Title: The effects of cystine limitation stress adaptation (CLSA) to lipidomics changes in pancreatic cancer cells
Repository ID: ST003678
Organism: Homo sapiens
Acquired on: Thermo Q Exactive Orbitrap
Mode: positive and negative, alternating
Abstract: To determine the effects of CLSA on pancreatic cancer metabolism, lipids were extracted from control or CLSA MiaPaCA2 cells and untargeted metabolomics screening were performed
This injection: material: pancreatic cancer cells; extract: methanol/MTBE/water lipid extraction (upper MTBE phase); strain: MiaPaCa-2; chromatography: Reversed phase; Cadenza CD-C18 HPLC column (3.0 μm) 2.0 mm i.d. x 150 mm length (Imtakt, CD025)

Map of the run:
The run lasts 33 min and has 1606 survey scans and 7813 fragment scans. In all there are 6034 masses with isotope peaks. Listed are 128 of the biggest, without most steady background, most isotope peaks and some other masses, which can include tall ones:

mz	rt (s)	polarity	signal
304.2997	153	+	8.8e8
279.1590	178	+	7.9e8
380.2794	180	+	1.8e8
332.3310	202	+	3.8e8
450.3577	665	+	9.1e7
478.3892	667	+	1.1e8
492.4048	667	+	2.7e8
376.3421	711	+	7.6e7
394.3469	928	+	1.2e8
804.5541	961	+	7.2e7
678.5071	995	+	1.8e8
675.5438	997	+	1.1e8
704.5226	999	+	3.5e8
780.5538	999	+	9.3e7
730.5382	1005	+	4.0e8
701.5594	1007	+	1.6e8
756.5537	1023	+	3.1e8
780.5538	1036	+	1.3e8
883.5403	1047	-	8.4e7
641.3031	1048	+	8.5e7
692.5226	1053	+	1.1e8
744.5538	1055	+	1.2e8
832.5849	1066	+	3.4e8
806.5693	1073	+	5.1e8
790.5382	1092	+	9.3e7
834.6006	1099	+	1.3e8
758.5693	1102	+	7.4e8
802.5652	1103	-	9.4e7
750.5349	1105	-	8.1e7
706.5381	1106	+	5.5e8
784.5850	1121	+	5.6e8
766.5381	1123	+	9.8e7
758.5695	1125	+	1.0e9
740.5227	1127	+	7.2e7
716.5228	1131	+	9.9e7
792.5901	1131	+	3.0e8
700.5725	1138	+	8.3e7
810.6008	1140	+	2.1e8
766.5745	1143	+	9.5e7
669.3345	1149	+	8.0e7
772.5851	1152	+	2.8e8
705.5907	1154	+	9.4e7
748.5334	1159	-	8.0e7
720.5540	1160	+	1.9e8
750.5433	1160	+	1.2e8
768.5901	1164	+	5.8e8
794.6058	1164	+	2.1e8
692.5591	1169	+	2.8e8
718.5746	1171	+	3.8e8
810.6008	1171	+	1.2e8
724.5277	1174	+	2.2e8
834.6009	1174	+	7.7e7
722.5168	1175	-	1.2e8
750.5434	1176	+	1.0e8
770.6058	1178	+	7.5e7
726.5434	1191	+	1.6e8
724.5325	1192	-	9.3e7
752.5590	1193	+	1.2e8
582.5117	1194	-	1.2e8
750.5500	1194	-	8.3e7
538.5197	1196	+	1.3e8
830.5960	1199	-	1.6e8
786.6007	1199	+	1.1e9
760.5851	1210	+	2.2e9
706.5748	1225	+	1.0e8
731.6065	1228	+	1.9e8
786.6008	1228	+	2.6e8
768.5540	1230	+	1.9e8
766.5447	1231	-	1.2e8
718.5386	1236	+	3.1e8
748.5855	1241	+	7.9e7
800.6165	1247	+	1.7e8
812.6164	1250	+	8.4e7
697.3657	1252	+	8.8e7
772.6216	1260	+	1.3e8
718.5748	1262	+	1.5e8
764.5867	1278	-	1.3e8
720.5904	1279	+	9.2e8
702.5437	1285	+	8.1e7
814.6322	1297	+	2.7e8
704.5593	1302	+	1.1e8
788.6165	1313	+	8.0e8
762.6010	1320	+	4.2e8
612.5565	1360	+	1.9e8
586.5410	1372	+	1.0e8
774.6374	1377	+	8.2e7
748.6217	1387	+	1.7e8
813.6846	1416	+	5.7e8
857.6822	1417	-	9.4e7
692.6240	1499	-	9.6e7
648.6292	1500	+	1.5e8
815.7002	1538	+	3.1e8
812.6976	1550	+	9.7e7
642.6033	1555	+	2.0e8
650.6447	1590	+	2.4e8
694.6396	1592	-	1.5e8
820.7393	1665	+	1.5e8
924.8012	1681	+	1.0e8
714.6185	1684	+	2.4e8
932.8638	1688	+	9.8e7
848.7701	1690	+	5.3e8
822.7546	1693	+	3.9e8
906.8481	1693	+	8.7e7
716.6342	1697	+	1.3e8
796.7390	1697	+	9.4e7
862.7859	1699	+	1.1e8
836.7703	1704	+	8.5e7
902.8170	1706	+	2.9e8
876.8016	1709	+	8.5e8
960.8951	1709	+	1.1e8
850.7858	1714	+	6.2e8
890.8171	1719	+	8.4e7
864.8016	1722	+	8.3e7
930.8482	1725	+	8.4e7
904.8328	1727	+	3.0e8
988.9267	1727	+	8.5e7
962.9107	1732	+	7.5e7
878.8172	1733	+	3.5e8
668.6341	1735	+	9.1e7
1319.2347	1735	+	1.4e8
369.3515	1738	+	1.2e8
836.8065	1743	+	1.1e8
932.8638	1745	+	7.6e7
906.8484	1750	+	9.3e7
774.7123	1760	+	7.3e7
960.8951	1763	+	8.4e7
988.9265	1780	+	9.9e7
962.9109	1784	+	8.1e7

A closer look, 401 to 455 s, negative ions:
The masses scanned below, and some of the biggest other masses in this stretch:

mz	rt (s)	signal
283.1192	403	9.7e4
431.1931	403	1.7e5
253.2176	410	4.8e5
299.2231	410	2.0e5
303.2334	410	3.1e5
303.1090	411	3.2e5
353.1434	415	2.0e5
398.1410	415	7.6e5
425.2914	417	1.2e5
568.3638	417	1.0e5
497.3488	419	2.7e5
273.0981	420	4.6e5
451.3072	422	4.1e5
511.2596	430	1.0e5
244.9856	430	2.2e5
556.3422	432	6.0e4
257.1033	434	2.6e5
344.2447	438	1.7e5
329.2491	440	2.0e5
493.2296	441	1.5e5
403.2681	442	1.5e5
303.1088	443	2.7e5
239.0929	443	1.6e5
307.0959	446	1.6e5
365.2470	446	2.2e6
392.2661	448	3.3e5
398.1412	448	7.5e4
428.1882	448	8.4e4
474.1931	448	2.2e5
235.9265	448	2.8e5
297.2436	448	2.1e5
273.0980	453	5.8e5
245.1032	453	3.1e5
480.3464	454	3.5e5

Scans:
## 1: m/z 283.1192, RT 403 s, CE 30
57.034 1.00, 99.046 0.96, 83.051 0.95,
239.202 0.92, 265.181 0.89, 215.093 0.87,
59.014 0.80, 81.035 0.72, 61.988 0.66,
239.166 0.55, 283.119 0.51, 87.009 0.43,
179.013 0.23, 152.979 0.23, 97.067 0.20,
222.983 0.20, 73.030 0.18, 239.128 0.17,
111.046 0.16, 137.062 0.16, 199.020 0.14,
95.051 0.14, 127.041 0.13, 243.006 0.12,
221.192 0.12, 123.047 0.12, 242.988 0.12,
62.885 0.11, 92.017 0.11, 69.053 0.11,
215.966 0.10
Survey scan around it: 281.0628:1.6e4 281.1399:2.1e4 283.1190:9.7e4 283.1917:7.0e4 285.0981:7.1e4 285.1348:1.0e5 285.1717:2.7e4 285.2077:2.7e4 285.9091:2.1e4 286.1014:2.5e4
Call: Ion formula probably C14H19O6-. The call may need more than this one scan.
Assigned peaks:
- 283.119 precursor
- 239.128 C13H19O4- loss of CO2
- 215.093 C10H15O5- loss of C4H4O
- 137.062 C8H9O2-
- 127.041 C6H7O3-
- 99.046 C5H7O2-
- 97.067 C6H9O-
- 95.051 C6H7O-
- 87.009 C3H3O3-
- 83.051 C5H7O-
- 81.035 C5H5O-
- 73.030 C3H5O2-
- 59.014 C2H3O2-
- 57.034 C3H5O-

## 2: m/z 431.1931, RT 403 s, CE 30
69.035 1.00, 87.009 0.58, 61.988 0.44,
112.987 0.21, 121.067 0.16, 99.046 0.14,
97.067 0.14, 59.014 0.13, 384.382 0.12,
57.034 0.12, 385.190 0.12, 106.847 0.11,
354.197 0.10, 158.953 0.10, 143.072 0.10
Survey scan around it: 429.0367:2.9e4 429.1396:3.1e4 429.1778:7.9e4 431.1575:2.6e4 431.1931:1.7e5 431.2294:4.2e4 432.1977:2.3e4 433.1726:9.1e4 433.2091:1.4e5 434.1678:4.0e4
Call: Low-mass fragments fit 143.072 C7H11O3-, 87.009 C3H3O3-, 69.035 C4H5O-, 59.014 C2H3O2-, 57.034 C3H5O-. Ranked ion formulas (unconfirmed): C21H27N4O6-, score 0.08.

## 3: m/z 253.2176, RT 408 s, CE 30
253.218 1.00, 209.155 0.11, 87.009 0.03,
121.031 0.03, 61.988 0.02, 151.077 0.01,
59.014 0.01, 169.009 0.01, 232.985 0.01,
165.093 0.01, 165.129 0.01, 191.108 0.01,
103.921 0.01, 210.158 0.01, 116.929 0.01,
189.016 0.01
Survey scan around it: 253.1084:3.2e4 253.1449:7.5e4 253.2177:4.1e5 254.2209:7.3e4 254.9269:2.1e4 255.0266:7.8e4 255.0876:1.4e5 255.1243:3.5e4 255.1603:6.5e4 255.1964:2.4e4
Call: Composition C16H29O2-; not identified further.
Assigned peaks:
- 253.218 precursor
- 209.155 C13H21O2- loss of C3H8
- 165.129 C11H17O- loss of C5H12O
- 59.014 C2H3O2-

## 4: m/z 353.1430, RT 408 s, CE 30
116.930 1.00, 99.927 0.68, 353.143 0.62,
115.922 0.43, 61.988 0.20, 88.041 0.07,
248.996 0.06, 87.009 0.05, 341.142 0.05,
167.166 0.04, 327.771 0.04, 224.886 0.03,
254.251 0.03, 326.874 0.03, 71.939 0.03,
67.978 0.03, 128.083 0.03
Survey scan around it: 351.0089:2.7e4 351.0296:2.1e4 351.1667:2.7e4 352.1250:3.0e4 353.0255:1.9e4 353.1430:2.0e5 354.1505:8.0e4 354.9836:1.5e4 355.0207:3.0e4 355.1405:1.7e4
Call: Low-mass fragments fit 88.041 C3H6NO2-, 87.009 C3H3O3-.

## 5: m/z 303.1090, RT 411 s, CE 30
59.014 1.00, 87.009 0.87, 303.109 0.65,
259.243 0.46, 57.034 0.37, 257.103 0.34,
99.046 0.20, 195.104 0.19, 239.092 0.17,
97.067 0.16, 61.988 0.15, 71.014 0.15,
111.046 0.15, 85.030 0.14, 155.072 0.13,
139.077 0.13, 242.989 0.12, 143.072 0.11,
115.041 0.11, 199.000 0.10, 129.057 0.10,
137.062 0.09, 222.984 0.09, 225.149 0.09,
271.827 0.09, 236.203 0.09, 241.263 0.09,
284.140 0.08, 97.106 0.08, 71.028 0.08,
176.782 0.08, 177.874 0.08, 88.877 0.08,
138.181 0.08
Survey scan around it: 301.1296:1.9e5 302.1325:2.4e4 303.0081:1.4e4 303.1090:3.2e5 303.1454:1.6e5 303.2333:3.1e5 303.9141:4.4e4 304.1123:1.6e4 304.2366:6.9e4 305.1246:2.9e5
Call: Composition C13H19O8-; not identified further.
Assigned peaks:
- 303.109 precursor
- 257.103 C12H17O6- loss of CH2O2
- 239.092 C12H15O5- loss of CH2O2 + H2O
- 195.104 C11H15O3-
- 155.072 C8H11O3-
- 143.072 C7H11O3-
- 139.077 C8H11O2-
- 137.062 C8H9O2-
- 129.057 C6H9O3-
- 115.041 C5H7O3-
- 111.046 C6H7O2-
- 99.046 C5H7O2-
- 87.009 C3H3O3-
- 85.030 C4H5O2-
- 71.014 C3H3O2-
- 59.014 C2H3O2-
- 57.034 C3H5O-

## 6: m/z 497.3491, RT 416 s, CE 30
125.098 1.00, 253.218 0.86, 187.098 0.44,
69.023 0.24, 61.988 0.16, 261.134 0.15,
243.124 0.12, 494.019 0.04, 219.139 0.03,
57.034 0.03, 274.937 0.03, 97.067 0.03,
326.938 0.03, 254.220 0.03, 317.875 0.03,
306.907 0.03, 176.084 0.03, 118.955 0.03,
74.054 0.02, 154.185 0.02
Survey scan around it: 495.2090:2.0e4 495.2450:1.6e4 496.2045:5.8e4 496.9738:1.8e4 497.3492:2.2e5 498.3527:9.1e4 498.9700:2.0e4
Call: Ion formula probably C28H49O7-. The call may need more than this one scan.
Assigned peaks:
- 261.134 C12H21O6-
- 253.218 C16H29O2-
- 243.124 C12H19O5-
- 187.098 C9H15O4-
- 125.098 C8H13O-

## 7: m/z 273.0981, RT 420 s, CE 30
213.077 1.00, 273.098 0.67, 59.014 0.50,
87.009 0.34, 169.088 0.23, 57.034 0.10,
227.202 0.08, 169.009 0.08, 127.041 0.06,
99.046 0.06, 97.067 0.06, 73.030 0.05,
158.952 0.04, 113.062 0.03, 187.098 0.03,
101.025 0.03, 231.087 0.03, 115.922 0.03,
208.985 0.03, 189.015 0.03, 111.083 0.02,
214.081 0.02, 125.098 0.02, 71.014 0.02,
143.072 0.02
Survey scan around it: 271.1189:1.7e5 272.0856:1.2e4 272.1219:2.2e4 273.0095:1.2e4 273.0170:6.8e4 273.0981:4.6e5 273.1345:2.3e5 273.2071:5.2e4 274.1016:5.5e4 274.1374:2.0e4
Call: Composition C12H17O7-; not identified further.
Assigned peaks:
- 273.098 precursor
- 213.077 C10H13O5- loss of C2H4O2
- 169.088 C9H13O3-
- 127.041 C6H7O3-
- 99.046 C5H7O2-
- 97.067 C6H9O-
- 87.009 C3H3O3-
- 73.030 C3H5O2-
- 59.014 C2H3O2-
- 57.034 C3H5O-

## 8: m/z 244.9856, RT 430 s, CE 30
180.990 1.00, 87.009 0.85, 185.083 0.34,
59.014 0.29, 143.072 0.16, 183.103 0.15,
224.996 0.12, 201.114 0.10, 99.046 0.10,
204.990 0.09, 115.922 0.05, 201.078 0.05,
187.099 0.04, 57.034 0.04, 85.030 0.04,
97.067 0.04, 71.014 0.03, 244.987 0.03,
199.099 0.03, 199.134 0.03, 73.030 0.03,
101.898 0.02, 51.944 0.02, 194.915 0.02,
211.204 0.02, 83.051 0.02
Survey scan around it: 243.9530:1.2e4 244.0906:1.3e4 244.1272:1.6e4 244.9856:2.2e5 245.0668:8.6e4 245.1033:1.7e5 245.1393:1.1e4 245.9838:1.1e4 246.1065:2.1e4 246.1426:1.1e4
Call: Low-mass fragments fit 87.009 C3H3O3-, 59.014 C2H3O2-. The spectrum may be mixed.

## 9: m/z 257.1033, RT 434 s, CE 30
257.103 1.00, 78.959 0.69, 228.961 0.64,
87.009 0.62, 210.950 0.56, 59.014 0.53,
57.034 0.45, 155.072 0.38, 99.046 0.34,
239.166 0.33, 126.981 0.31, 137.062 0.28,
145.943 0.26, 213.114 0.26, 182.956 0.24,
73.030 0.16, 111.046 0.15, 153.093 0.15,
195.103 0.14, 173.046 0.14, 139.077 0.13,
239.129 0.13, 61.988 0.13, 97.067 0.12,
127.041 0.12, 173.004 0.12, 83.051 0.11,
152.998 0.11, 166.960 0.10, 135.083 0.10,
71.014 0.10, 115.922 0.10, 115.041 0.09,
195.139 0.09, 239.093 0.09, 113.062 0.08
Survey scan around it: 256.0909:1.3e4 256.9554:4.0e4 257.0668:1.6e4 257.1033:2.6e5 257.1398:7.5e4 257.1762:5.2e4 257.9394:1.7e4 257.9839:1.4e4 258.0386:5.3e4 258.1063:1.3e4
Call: Ion formula probably C12H17O6-. Another ion of the same compound would help confirm this.
Assigned peaks:
- 257.103 precursor
- 239.093 C12H15O5- loss of H2O
- 213.114 C11H17O4- loss of CO2
- 195.103 C11H15O3- loss of CH2O3
- 173.046 C7H9O5- loss of C5H8O
- 155.072 C8H11O3-
- 153.093 C9H13O2-
- 139.077 C8H11O2-
- 137.062 C8H9O2-
- 115.041 C5H7O3-
- 113.062 C6H9O2-
- 111.046 C6H7O2-
- 99.046 C5H7O2-
- 97.067 C6H9O-
- 87.009 C3H3O3-
- 83.051 C5H7O-
- 73.030 C3H5O2-
- 71.014 C3H3O2-
- 59.014 C2H3O2-
- 57.034 C3H5O-

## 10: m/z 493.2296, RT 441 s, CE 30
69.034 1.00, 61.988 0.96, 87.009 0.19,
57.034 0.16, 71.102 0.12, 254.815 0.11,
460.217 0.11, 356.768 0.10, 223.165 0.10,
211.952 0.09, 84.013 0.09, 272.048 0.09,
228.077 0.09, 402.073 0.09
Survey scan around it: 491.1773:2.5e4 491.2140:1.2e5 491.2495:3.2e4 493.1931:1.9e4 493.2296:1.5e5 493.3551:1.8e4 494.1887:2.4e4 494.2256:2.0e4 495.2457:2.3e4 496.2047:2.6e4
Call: Low-mass fragments fit 87.009 C3H3O3-, 69.034 C4H5O-, 57.034 C3H5O-.

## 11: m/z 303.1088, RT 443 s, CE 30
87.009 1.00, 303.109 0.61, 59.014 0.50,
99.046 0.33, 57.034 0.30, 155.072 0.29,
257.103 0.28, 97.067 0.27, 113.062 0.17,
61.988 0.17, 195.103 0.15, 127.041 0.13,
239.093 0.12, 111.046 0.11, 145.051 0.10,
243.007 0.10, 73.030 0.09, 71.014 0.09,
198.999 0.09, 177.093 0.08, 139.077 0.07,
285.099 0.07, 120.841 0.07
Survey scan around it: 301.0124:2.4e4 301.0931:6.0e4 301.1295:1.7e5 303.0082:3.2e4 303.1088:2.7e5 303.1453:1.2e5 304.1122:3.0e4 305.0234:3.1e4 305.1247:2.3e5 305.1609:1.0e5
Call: Composition C13H19O8-; not identified further.
Assigned peaks:
- 303.109 precursor
- 285.099 C13H17O7- loss of H2O
- 257.103 C12H17O6- loss of CH2O2
- 239.093 C12H15O5- loss of CH2O2 + H2O
- 195.103 C11H15O3-
- 177.093 C11H13O2-
- 155.072 C8H11O3-
- 145.051 C6H9O4-
- 139.077 C8H11O2-
- 127.041 C6H7O3-
- 113.062 C6H9O2-
- 111.046 C6H7O2-
- 99.046 C5H7O2-
- 87.009 C3H3O3-
- 73.030 C3H5O2-
- 71.014 C3H3O2-
- 59.014 C2H3O2-
- 57.034 C3H5O-

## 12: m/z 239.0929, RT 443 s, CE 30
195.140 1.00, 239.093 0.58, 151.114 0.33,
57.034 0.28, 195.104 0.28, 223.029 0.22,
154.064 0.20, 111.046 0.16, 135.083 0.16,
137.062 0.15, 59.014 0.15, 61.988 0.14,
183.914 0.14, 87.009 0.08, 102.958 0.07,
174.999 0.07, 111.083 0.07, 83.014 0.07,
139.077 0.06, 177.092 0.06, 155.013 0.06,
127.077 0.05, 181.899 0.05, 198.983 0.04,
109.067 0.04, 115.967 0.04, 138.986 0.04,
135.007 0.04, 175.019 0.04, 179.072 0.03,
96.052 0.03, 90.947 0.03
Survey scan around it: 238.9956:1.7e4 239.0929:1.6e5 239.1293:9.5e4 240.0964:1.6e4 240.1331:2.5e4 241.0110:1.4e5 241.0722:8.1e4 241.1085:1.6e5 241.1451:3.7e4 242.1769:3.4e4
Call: Composition C12H15O5-; not identified further.
Assigned peaks:
- 239.093 precursor
- 195.104 C11H15O3- loss of CO2
- 177.092 C11H13O2- loss of CH2O3
- 154.064 C8H10O3-•
- 151.114 C10H15O- loss of C2O4
- 139.077 C8H11O2-
- 137.062 C8H9O2-
- 135.083 C9H11O-
- 127.077 C7H11O2-
- 111.046 C6H7O2-
- 109.067 C7H9O-
- 87.009 C3H3O3-
- 83.014 C4H3O2-
- 59.014 C2H3O2-
- 57.034 C3H5O-

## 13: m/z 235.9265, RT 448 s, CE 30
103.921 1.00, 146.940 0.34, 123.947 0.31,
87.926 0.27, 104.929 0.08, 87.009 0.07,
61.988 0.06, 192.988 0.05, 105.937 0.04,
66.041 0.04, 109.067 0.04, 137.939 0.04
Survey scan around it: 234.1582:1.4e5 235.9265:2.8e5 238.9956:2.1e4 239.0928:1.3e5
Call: Likely inorganic or metal-containing ion.

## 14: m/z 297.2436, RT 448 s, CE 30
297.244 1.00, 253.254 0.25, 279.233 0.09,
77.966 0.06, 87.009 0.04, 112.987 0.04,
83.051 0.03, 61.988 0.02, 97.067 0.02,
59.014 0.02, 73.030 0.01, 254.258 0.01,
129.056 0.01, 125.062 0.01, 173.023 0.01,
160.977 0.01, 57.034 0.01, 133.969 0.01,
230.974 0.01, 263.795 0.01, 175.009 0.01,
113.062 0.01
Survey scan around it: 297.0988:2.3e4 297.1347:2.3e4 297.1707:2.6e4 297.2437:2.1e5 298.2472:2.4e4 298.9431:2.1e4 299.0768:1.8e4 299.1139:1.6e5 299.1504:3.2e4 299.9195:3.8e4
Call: Composition C18H33O3-; not identified further.
Assigned peaks:
- 297.244 precursor
- 279.233 C18H31O2- loss of H2O
- 253.254 C17H33O- loss of CO2
- 129.056 C6H9O3-
- 125.062 C7H9O2-
- 87.009 C3H3O3-
- 83.051 C5H7O-
- 73.030 C3H5O2-
- 59.014 C2H3O2-
- 57.034 C3H5O-

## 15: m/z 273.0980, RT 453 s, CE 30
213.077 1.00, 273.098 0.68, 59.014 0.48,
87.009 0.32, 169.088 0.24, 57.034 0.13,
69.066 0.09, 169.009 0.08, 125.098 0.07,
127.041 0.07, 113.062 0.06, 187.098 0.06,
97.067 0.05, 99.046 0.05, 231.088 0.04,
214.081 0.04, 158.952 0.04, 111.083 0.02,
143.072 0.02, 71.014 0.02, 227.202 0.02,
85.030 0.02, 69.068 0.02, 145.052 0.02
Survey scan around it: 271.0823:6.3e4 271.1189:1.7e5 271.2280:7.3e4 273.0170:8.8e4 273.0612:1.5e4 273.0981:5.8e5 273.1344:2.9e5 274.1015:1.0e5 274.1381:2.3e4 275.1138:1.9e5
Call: Composition C12H17O7-; not identified further.
Assigned peaks:
- 273.098 precursor
- 231.088 C10H15O6- loss of C2H2O
- 213.077 C10H13O5- loss of C2H4O2
- 187.098 C9H15O4- loss of C3H2O3
- 169.088 C9H13O3-
- 127.041 C6H7O3-
- 125.098 C8H13O-
- 113.062 C6H9O2-
- 99.046 C5H7O2-
- 97.067 C6H9O-
- 87.009 C3H3O3-
- 59.014 C2H3O2-
- 57.034 C3H5O-

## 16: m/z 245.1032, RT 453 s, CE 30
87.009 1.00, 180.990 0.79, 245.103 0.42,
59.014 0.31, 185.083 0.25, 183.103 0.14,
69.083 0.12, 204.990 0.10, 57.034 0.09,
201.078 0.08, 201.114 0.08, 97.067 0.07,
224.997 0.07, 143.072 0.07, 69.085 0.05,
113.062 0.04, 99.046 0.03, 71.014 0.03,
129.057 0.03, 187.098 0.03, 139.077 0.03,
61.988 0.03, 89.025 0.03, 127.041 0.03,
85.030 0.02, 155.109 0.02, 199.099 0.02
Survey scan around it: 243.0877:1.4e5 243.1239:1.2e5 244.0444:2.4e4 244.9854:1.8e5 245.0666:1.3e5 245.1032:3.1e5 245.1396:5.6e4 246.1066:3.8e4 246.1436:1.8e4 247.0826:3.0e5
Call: Composition C11H17O6-; not identified further.
Assigned peaks:
- 245.103 precursor
- 201.114 C10H17O4- loss of CO2
- 201.078 C9H13O5- loss of C2H4O
- 185.083 C9H13O4- loss of C2H4O2
- 183.103 C10H15O3- loss of CH2O3
- 143.072 C7H11O3-
- 97.067 C6H9O-
- 87.009 C3H3O3-
- 59.014 C2H3O2-
- 57.034 C3H5O-

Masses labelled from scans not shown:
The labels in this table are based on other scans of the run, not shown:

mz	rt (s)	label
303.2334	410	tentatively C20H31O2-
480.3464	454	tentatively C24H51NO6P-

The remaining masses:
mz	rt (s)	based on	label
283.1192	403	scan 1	tentatively C14H19O6-
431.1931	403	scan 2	no label
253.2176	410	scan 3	C16H29O2-
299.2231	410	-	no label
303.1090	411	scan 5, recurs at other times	C13H19O8- (perhaps background, or a peak's tail)
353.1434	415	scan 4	no label
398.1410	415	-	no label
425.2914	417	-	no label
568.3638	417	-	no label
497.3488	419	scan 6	tentatively C28H49O7-
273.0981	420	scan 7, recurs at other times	C12H17O7- (perhaps background, or a peak's tail)
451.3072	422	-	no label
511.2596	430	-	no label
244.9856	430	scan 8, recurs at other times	no label (perhaps background, or a peak's tail)
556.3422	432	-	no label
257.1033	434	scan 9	tentatively C12H17O6-
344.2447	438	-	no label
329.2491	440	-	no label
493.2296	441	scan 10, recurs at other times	no label (perhaps background, or a peak's tail)
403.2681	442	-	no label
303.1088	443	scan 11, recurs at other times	C13H19O8- (perhaps background, or a peak's tail)
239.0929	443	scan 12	C12H15O5-
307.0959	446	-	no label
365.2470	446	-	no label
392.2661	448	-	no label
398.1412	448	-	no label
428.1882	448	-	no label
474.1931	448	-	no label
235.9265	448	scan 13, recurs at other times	probably an inorganic or metal-containing ion (perhaps background, or a peak's tail)
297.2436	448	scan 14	C18H33O3-
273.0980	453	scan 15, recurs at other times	C12H17O7- (perhaps background, or a peak's tail)
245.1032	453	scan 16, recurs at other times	C11H17O6- (perhaps background, or a peak's tail)